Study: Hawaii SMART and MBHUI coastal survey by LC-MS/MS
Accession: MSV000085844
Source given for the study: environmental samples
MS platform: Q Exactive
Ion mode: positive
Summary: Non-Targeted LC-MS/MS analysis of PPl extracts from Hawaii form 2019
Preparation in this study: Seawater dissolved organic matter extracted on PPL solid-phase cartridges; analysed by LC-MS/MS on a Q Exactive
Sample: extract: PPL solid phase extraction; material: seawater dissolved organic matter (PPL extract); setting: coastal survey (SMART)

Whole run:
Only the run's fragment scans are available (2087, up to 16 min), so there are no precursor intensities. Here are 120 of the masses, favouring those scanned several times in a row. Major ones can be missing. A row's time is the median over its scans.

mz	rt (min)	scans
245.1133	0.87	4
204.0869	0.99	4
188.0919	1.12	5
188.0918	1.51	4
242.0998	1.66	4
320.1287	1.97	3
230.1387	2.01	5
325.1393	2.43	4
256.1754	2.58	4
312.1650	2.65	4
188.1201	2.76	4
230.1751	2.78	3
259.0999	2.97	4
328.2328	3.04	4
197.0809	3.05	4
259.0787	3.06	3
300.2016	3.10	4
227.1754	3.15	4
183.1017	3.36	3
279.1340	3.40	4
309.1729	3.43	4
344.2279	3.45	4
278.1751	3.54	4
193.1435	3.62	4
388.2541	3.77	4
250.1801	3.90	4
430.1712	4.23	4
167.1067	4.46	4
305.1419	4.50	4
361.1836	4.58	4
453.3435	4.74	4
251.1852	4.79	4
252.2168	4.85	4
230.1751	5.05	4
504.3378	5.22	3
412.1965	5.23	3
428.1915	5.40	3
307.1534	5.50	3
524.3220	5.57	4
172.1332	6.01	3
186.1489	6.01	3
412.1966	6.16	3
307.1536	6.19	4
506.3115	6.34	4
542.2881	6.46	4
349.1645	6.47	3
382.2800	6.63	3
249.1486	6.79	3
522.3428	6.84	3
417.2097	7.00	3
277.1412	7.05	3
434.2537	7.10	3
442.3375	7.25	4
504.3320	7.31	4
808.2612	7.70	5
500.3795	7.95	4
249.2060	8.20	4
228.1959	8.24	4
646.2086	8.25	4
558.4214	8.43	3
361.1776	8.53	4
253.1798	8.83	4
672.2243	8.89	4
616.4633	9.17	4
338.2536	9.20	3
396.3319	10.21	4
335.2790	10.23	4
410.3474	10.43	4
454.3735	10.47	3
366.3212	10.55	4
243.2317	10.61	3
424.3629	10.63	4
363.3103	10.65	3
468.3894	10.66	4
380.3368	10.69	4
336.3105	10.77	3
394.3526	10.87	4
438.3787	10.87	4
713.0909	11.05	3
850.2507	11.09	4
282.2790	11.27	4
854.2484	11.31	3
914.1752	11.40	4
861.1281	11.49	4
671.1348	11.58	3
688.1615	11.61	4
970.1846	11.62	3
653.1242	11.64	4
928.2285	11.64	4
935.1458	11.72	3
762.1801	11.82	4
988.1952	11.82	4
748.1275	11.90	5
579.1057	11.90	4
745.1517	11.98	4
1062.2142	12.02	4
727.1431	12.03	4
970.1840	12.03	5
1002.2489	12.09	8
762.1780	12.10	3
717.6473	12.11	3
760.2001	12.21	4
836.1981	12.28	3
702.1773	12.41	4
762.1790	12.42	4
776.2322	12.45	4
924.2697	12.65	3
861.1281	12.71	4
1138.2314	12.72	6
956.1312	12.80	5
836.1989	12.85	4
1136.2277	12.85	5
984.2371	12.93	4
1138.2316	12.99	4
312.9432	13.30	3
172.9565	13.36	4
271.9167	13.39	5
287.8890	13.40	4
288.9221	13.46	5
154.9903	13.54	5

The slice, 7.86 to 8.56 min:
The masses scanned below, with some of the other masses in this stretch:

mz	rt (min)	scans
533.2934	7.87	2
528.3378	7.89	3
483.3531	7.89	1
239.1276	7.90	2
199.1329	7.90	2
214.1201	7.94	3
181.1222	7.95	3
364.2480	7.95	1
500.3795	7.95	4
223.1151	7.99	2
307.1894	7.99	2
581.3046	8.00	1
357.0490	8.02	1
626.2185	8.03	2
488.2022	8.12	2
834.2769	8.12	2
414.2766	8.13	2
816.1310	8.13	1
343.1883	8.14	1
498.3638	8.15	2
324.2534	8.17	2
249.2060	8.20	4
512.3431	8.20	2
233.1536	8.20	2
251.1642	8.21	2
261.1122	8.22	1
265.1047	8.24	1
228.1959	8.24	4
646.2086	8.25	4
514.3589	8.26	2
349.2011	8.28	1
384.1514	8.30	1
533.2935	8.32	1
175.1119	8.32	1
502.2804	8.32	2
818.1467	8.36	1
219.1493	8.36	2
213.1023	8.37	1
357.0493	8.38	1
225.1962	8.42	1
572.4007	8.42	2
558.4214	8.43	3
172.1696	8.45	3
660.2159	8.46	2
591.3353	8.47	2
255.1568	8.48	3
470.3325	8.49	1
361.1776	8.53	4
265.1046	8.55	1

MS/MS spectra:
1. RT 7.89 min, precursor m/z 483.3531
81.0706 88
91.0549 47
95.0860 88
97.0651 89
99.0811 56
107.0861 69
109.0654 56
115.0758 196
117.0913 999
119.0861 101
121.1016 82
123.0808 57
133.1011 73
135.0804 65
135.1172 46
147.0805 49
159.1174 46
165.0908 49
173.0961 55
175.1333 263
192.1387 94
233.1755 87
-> [M+H]+ of C24H50O9; probably PPG (8), CC(O)COC(C)COC(C)COC(C)COC(C)COC(C)COC(C)COC(C)CO or a near isomer. Confidence 0.86. Class: Organooxygen compounds.
Peak assignments:
81.0706 C6H9+
91.0549 C7H7+
95.0860 C7H11+
97.0651 C6H9O+
99.0811 C6H11O+
107.0861 C8H11+
109.0654 C7H9O+
115.0758 C6H11O2+
117.0913 C6H13O2+
119.0861 C9H11+
121.1016 C9H13+
123.0808 C8H11O+
133.1011 C10H13+
135.0804 C9H11O+
135.1172 C10H15+
147.0805 C10H11O+
159.1174 C12H15+
165.0908 C10H13O2+
173.0961 C12H13O+
175.1333 C9H19O3+
233.1755 C12H25O4+
Chance of each structure for C24H50O9 [M+H]+:
PPG (8), CC(O)COC(C)COC(C)COC(C)COC(C)COC(C)COC(C)COC(C)CO, p=0.31
CC(O)COC(C)COC(C)COC(C)COCC(C)OCC(C)OCC(C)OCC(C)O, p=0.06
not listed, p=0.63

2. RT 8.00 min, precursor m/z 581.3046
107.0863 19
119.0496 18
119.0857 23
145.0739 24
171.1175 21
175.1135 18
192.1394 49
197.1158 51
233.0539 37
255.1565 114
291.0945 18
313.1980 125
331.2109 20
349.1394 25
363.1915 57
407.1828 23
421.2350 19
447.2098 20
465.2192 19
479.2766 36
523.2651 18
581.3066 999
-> Tentative composition C27H46N2NaO10+. Confidence 0.54.
Peak assignments:
107.0863 C8H11+
119.0496 C8H7O+
119.0857 C9H11+
145.0739 C7H10N2Na+
171.1175 C13H15+
192.1394 C12H18NO+
197.1158 C9H18NaO3+
233.0539 C9H10N2NaO4+
313.1980 C12H29N2O7+
331.2109 C15H32NaO6+
363.1915 C19H27N2O5+
447.2098 C21H32N2NaO7+
479.2766 C25H39N2O7+
581.3066 C27H46N2NaO10+ precursor

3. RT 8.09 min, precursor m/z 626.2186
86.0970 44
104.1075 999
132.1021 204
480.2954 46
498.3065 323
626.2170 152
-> Low-mass fragments fit 132.1021 C6H14NO2+, 104.1075 C5H14NO+. Commonly read as 104.1075 (choline), though other structures fit.

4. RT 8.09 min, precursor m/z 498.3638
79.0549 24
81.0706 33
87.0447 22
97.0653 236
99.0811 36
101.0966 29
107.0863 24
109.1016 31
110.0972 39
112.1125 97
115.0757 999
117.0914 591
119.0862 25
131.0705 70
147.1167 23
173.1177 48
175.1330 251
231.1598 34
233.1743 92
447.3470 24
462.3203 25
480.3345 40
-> C24H52NO9+; most likely C24H48O9 as [M+NH4]+. No structure assigned. Confidence 0.90.
Peak assignments:
97.0653 C6H9O+
115.0757 C6H11O2+
117.0914 C6H13O2+
131.0705 C6H11O3+
173.1177 C9H17O3+
175.1330 C9H19O3+

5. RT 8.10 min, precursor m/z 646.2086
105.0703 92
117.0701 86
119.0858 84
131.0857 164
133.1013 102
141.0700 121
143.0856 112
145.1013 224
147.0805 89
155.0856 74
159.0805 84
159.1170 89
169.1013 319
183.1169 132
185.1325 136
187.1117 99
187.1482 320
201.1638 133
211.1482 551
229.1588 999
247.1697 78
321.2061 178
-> Tentative formulas, best first: C26H36N3O16+ 0.16. Low-mass fragments fit 169.1013 C13H13+, 159.1170 C12H15+, 155.0856 C12H11+, 145.1013 C11H13+, 143.0856 C11H11+, 141.0700 C11H9+, 133.1013 C10H13+, 131.0857 C10H11+, 119.0858 C9H11+, 117.0701 C9H9+, 105.0703 C8H9+.

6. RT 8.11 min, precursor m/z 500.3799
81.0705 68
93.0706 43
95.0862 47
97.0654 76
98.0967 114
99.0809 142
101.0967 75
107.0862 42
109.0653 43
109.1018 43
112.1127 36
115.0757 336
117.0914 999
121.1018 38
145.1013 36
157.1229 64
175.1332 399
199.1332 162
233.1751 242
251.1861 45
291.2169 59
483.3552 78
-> This mass peaks at the same time as that of scan 1, and together they fit one molecule, C24H50O9, as [M+H]+ there and [M+NH4]+ here. [M+NH4]+ of C24H50O9, probably PPG (8), CC(O)COC(C)COC(C)COC(C)COC(C)COC(C)COC(C)COC(C)CO. Confidence 0.73. Class: Organooxygen compounds.
Peak assignments:
81.0705 C6H9+
93.0706 C7H9+
95.0862 C7H11+
97.0654 C6H9O+
99.0809 C6H11O+
101.0967 C6H13O+
107.0862 C8H11+
109.0653 C7H9O+
109.1018 C8H13+
115.0757 C6H11O2+
117.0914 C6H13O2+
157.1229 C9H17O2+
175.1332 C9H19O3+
199.1332 C11H19O3+
233.1751 C12H25O4+
251.1861 C12H27O5+
483.3552 C24H51O9+ loss of NH3
Chance of each structure for C24H50O9 [M+NH4]+:
PPG (8), CC(O)COC(C)COC(C)COC(C)COC(C)COC(C)COC(C)COC(C)CO, p=0.73
OCCCOCCCOCCCOCCCOCCCOCCCOCCCOCCCO, p=0.05
CC(O)COC(C)COC(C)COC(C)COCC(C)OCC(C)OCC(C)OCC(C)O, p=0.04
not listed, p=0.18

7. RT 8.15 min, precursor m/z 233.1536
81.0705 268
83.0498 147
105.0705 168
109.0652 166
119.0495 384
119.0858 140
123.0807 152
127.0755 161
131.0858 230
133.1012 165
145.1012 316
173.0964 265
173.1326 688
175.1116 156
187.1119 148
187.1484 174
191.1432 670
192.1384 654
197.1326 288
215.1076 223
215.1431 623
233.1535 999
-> The ion is C15H21O2+. Confidence 1.00.
Peak assignments:
81.0705 C6H9+
83.0498 C5H7O+
105.0705 C8H9+
109.0652 C7H9O+
119.0495 C8H7O+
119.0858 C9H11+
123.0807 C8H11O+
127.0755 C7H11O2+
131.0858 C10H11+
133.1012 C10H13+
145.1012 C11H13+ loss of C4H8O2
173.0964 C12H13O+ loss of C3H8O
173.1326 C13H17+ loss of C2H4O2
175.1116 C12H15O+ loss of C3H6O
187.1119 C13H15O+ loss of C2H6O
187.1484 C14H19+ loss of CH2O2
191.1432 C13H19O+ loss of C2H2O
197.1326 C15H17+ loss of 2 H2O
215.1431 C15H19O+ loss of H2O
233.1535 C15H21O2+ precursor

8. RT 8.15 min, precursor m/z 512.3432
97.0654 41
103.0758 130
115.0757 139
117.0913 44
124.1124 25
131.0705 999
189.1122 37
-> Tentative composition C24H50NO10+. Confidence 0.59.
Peak assignments:
97.0654 C6H9O+
103.0758 C5H11O2+
115.0757 C6H11O2+
117.0913 C6H13O2+
131.0705 C6H11O3+

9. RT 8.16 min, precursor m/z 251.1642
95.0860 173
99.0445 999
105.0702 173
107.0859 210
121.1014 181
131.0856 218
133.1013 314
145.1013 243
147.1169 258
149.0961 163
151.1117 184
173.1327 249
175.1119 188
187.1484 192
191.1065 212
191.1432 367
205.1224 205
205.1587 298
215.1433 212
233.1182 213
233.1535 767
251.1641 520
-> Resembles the [M+H]+ spectrum of Damsin (C=C1C(=O)OC2C1CCC(C)C1CCC(=O)C12C, m/z 249.1485); the precursor differs by +H2. So [M+H]+ of C15H22O3. The scaffold is a hypothesis.
Peak assignments:
95.0860 C7H11+
105.0702 C8H9+
107.0859 C8H11+
121.1014 C9H13+
131.0856 C10H11+
133.1013 C10H13+
145.1013 C11H13+
147.1169 C11H15+
149.0961 C10H13O+
173.1327 C13H17+ loss of C2H6O3
175.1119 C12H15O+ loss of C3H8O2
187.1484 C14H19+ loss of CH2O2 + H2O
191.1065 C12H15O2+ loss of C3H8O
191.1432 C13H19O+ loss of C2H4O2
205.1587 C14H21O+ loss of CH2O2
215.1433 C15H19O+ loss of 2 H2O
233.1535 C15H21O2+ loss of H2O
251.1641 C15H23O3+ precursor

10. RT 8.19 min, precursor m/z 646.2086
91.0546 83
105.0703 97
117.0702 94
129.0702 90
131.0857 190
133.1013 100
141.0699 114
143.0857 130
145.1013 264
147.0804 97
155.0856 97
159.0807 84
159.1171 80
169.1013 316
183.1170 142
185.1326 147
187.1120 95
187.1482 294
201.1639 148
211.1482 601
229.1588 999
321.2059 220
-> Tentative formulas, best first: C38H32NO9+ 0.15. Low-mass fragments fit 169.1013 C13H13+, 159.1171 C12H15+, 155.0856 C12H11+, 145.1013 C11H13+, 143.0857 C11H11+, 141.0699 C11H9+, 133.1013 C10H13+, 131.0857 C10H11+, 129.0702 C10H9+, 117.0702 C9H9+, 105.0703 C8H9+, 91.0546 C7H7+.

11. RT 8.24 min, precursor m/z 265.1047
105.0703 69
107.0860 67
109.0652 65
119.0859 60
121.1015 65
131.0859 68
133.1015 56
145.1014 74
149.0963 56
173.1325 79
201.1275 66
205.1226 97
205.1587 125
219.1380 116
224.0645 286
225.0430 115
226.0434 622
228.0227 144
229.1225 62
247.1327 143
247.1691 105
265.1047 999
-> Tentative composition C12H18NaO5+. This spectrum alone may not be enough to confirm it.

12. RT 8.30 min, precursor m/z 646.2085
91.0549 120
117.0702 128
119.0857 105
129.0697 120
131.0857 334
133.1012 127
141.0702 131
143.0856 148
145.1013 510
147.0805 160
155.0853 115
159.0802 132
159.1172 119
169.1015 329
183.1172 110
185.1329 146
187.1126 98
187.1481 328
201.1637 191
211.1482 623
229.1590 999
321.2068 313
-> Tentative formulas, best first: C38H32NO9+ 0.20. Low-mass fragments fit 169.1015 C13H13+, 159.1172 C12H15+, 145.1013 C11H13+, 143.0856 C11H11+, 141.0702 C11H9+, 133.1012 C10H13+, 131.0857 C10H11+, 129.0697 C10H9+, 119.0857 C9H11+, 117.0702 C9H9+, 91.0549 C7H7+.

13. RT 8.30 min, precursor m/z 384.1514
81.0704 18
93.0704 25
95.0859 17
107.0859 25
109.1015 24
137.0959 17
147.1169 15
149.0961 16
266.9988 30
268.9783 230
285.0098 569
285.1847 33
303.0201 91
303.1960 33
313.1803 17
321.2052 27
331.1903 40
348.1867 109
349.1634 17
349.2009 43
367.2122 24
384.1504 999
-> Likely siloxane background ion. Confidence 0.95.

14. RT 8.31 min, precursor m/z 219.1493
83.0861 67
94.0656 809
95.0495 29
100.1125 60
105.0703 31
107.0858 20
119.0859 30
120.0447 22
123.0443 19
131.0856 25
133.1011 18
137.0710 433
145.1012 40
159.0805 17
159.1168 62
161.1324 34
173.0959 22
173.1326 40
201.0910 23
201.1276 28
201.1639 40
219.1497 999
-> [M+H]+ of C13H18N2O, probably 1-cyclohexyl-3-phenylurea, O=C(Nc1ccccc1)NC1CCCCC1. Confidence 0.77.
Peak assignments:
83.0861 C6H11+
94.0656 C6H8N+
100.1125 C6H14N+
137.0710 C7H9N2O+ loss of C6H10
145.1012 C11H13+ loss of C2H6N2O
159.1168 C12H15+ loss of CH4N2O
161.1324 C12H17+ loss of CH2N2O
219.1497 C13H19N2O+ precursor
Chance of each structure for C13H18N2O [M+H]+:
1-cyclohexyl-3-phenylurea, O=C(Nc1ccccc1)NC1CCCCC1, p=0.77
not listed, p=0.23

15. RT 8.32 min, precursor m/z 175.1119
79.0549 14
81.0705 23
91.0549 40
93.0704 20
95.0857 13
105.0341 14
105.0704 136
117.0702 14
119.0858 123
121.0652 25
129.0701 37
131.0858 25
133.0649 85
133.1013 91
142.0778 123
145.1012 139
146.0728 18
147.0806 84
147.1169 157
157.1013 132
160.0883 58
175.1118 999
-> The ion is C12H15O+. Confidence 1.00.
Peak assignments:
79.0549 C6H7+ loss of C6H8O
81.0705 C6H9+ loss of C6H6O
91.0549 C7H7+ loss of C5H8O
93.0704 C7H9+ loss of C5H6O
95.0857 C7H11+ loss of C5H4O
105.0341 C7H5O+ loss of C5H10
105.0704 C8H9+ loss of C4H6O
117.0702 C9H9+ loss of C3H6O
119.0858 C9H11+ loss of C3H4O
121.0652 C8H9O+ loss of C4H6
129.0701 C10H9+ loss of C2H6O
131.0858 C10H11+ loss of C2H4O
133.0649 C9H9O+ loss of C3H6
133.1013 C10H13+ loss of C2H2O
142.0778 C11H10+•
145.1012 C11H13+ loss of CH2O
146.0728 C10H10O+•
147.0806 C10H11O+ loss of C2H4
147.1169 C11H15+ loss of CO
157.1013 C12H13+ loss of H2O
160.0883 C11H12O+•
175.1118 C12H15O+ precursor

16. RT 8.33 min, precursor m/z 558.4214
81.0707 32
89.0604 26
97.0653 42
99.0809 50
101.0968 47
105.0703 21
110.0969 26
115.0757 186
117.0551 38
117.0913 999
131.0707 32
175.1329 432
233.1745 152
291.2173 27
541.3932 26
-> Tentatively PPG (9), CC(O)COC(C)COC(C)COC(C)COC(C)COC(C)COC(C)COC(C)COC(C)CO (C27H56O10, [M+NH4]+). Confidence 0.66.
Peak assignments:
97.0653 C6H9O+
99.0809 C6H11O+
101.0968 C6H13O+
115.0757 C6H11O2+
117.0913 C6H13O2+
175.1329 C9H19O3+
233.1745 C12H25O4+
Chance of each structure for C27H56O10 [M+NH4]+:
PPG (9), CC(O)COC(C)COC(C)COC(C)COC(C)COC(C)COC(C)COC(C)COC(C)CO, p=0.66
not listed, p=0.34

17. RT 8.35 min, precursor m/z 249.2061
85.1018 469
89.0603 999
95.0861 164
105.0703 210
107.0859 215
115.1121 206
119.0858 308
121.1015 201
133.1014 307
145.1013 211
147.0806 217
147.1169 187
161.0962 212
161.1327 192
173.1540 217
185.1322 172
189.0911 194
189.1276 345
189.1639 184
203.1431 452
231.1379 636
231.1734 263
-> C13H29O4+; most likely C13H28O4 as [M+H]+. No structure assigned.

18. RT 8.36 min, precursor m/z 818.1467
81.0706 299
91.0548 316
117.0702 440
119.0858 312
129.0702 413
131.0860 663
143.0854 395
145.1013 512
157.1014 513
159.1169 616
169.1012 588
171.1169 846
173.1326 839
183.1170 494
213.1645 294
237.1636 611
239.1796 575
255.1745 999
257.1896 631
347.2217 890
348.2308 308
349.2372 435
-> Low-mass fragments fit 173.1326 C13H17+, 171.1169 C13H15+, 169.1012 C13H13+, 159.1169 C12H15+, 157.1014 C12H13+, 145.1013 C11H13+, 143.0854 C11H11+, 131.0860 C10H11+, 129.0702 C10H9+, 119.0858 C9H11+, 117.0702 C9H9+, 91.0548 C7H7+, 81.0706 C6H9+. Commonly read as 91.0548 (benzyl or tropylium), though other structures fit.

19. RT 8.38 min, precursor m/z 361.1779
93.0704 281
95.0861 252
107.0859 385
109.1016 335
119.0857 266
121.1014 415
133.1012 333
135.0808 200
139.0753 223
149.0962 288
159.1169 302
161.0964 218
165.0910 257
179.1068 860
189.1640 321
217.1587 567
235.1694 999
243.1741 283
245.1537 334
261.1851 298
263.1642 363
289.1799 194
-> Low-mass fragments fit 159.1169 C12H15+, 149.0962 C10H13O+, 135.0808 C9H11O+, 133.1012 C10H13+, 121.1014 C9H13+, 119.0857 C9H11+, 109.1016 C8H13+, 107.0859 C8H11+, 95.0861 C7H11+, 93.0704 C7H9+.

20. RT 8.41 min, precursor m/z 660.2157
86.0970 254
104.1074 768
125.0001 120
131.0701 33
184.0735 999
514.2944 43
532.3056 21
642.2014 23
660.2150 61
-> Low-mass fragments fit 104.1074 C5H14NO+, 86.0970 C5H12N+. Commonly read as 104.1074 (choline), though other structures fit.

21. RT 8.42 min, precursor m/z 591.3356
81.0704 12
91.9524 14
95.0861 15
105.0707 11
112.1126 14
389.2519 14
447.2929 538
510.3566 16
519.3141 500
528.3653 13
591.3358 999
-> Tentative composition C27H52NaO12+. Confidence 0.68.
Peak assignments:
447.2929 C21H44NaO8+
519.3141 C24H48NaO10+ loss of C3H4O2
591.3358 C27H52NaO12+ precursor

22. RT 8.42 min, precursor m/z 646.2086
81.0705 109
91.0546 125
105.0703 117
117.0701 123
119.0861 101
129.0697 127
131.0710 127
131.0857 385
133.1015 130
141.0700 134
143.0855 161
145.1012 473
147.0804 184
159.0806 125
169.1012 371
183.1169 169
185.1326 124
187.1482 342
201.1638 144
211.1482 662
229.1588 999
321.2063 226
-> Tentative formulas, best first: C38H32NO9+ 0.15. Low-mass fragments fit 169.1012 C13H13+, 145.1012 C11H13+, 143.0855 C11H11+, 141.0700 C11H9+, 133.1015 C10H13+, 131.0857 C10H11+, 131.0710 C6H11O3+, 129.0697 C10H9+, 119.0861 C9H11+, 117.0701 C9H9+, 105.0703 C8H9+, 91.0546 C7H7+, 81.0705 C6H9+.

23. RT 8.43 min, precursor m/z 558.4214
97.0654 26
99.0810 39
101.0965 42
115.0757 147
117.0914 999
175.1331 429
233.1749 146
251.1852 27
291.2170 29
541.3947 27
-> Tentatively PPG (9), CC(O)COC(C)COC(C)COC(C)COC(C)COC(C)COC(C)COC(C)COC(C)CO (C27H56O10, [M+NH4]+). Confidence 0.67.
Peak assignments:
101.0965 C6H13O+
115.0757 C6H11O2+
117.0914 C6H13O2+
175.1331 C9H19O3+
233.1749 C12H25O4+
Chance of each structure for C27H56O10 [M+NH4]+:
PPG (9), CC(O)COC(C)COC(C)COC(C)COC(C)COC(C)COC(C)COC(C)COC(C)CO, p=0.67
not listed, p=0.33

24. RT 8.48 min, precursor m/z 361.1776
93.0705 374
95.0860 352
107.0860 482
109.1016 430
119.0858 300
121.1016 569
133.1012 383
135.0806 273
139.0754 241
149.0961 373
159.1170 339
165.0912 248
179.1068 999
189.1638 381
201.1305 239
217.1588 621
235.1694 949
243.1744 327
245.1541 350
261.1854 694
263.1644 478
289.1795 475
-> Tentative formulas, best first: C17H30O6P+ 0.68; C22H26NaO3+ 0.13. Top candidate: [M+H]+ of C17H29O6P. Under C17H30O6P+: fragment formulas: 263.1644 C16H23O3+, 261.1854 C17H25O2+, 245.1541 C16H21O2+, 235.1694 C15H23O2+, 217.1588 C15H21O+, 189.1638 C14H21+, 179.1068 C11H15O2+, 165.0912 C10H13O2+, 159.1170 C12H15+, 149.0961 C10H13O+, 139.0754 C8H11O2+, 135.0806 C9H11O+, 133.1012 C10H13+, 121.1016 C9H13+, 119.0858 C9H11+, 109.1016 C8H13+, 107.0860 C8H11+, 95.0860 C7H11+, 93.0705 C7H9+.

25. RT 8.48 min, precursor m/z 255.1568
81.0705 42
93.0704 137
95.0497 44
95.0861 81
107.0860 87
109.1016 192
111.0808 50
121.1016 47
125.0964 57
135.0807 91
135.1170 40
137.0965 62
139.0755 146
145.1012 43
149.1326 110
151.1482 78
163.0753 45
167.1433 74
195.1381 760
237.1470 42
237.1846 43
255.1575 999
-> C12H24NaO4+; most likely C12H24O4 as [M+Na]+. No structure assigned. Confidence 0.75.
Peak assignments:
81.0705 C6H9+
93.0704 C7H9+
95.0497 C6H7O+
95.0861 C7H11+
107.0860 C8H11+
109.1016 C8H13+
111.0808 C7H11O+
121.1016 C9H13+
125.0964 C8H13O+
135.0807 C9H11O+
135.1170 C10H15+
137.0965 C9H13O+
139.0755 C8H11O2+
145.1012 C11H13+
149.1326 C11H17+
151.1482 C11H19+
167.1433 C11H19O+
195.1381 C12H19O2+
237.1470 C12H22NaO3+ loss of H2O
255.1575 C12H24NaO4+ precursor

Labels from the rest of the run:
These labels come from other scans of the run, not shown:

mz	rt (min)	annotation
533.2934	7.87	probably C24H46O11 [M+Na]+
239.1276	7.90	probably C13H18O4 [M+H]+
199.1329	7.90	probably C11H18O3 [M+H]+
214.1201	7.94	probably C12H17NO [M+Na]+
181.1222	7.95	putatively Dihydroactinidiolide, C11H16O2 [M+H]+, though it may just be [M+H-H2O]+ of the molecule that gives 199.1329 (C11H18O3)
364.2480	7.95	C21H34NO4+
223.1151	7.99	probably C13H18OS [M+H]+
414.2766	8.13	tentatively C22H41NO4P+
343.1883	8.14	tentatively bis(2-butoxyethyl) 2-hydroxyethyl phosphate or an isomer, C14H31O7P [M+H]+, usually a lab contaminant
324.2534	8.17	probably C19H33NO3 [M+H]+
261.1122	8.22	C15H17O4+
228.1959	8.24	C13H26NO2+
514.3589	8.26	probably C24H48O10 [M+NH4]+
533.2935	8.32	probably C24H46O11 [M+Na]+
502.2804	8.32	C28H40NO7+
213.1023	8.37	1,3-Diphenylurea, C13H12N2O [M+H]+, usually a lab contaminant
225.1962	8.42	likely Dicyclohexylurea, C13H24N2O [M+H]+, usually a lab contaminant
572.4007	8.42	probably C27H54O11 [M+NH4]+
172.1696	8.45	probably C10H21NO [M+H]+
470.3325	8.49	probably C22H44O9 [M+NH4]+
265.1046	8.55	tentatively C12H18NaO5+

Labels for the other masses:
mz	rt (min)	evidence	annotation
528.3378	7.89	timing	probably [M+NH4]+ of the molecule that gives 533.2934 (C24H46O11)
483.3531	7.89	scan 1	likely PPG (8) or an isomer, C24H50O9 [M+H]+, usually a lab contaminant
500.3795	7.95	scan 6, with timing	probably [M+NH4]+ of the molecule that gives 483.3531 (likely PPG (8) or an isomer), usually a lab contaminant
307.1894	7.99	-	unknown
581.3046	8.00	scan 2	tentatively C27H46N2NaO10+
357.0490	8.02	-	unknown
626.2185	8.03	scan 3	unknown
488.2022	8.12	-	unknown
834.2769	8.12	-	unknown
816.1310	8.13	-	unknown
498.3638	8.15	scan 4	probably C24H48O9 [M+NH4]+
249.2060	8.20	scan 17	probably C13H28O4 [M+H]+
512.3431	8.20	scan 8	tentatively C24H50NO10+
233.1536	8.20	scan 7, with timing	probably [M+H-H2O]+ of the molecule that gives 251.1642 (C15H22O3)
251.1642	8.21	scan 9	probably C15H22O3 [M+H]+
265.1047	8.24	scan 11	tentatively C12H18NaO5+
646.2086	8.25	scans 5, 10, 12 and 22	unknown
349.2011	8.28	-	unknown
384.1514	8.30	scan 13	probably a siloxane background ion
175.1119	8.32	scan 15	C12H15O+
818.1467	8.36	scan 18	unknown
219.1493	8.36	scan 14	likely 1-cyclohexyl-3-phenylurea, C13H18N2O [M+H]+
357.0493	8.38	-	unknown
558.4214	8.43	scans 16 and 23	tentatively PPG (9), C27H56O10 [M+NH4]+, usually a lab contaminant
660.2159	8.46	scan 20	unknown
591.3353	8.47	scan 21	tentatively C27H52NaO12+
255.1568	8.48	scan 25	probably C12H24O4 [M+Na]+
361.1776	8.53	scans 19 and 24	unknown

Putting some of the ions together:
- At 7.87 min, 2 masses probably come from one molecule, C24H46O11: 533.2934 [M+Na]+ and 528.3378 [M+NH4]+.
- At 7.89 min, 2 masses probably come from one molecule, likely PPG (8) or an isomer (C24H50O9), usually a lab contaminant: 483.3531 [M+H]+ and 500.3795 [M+NH4]+.
- At 8.21 min, 2 masses probably come from one molecule, C15H22O3: 251.1642 [M+H]+ and 233.1536 [M+H-H2O]+.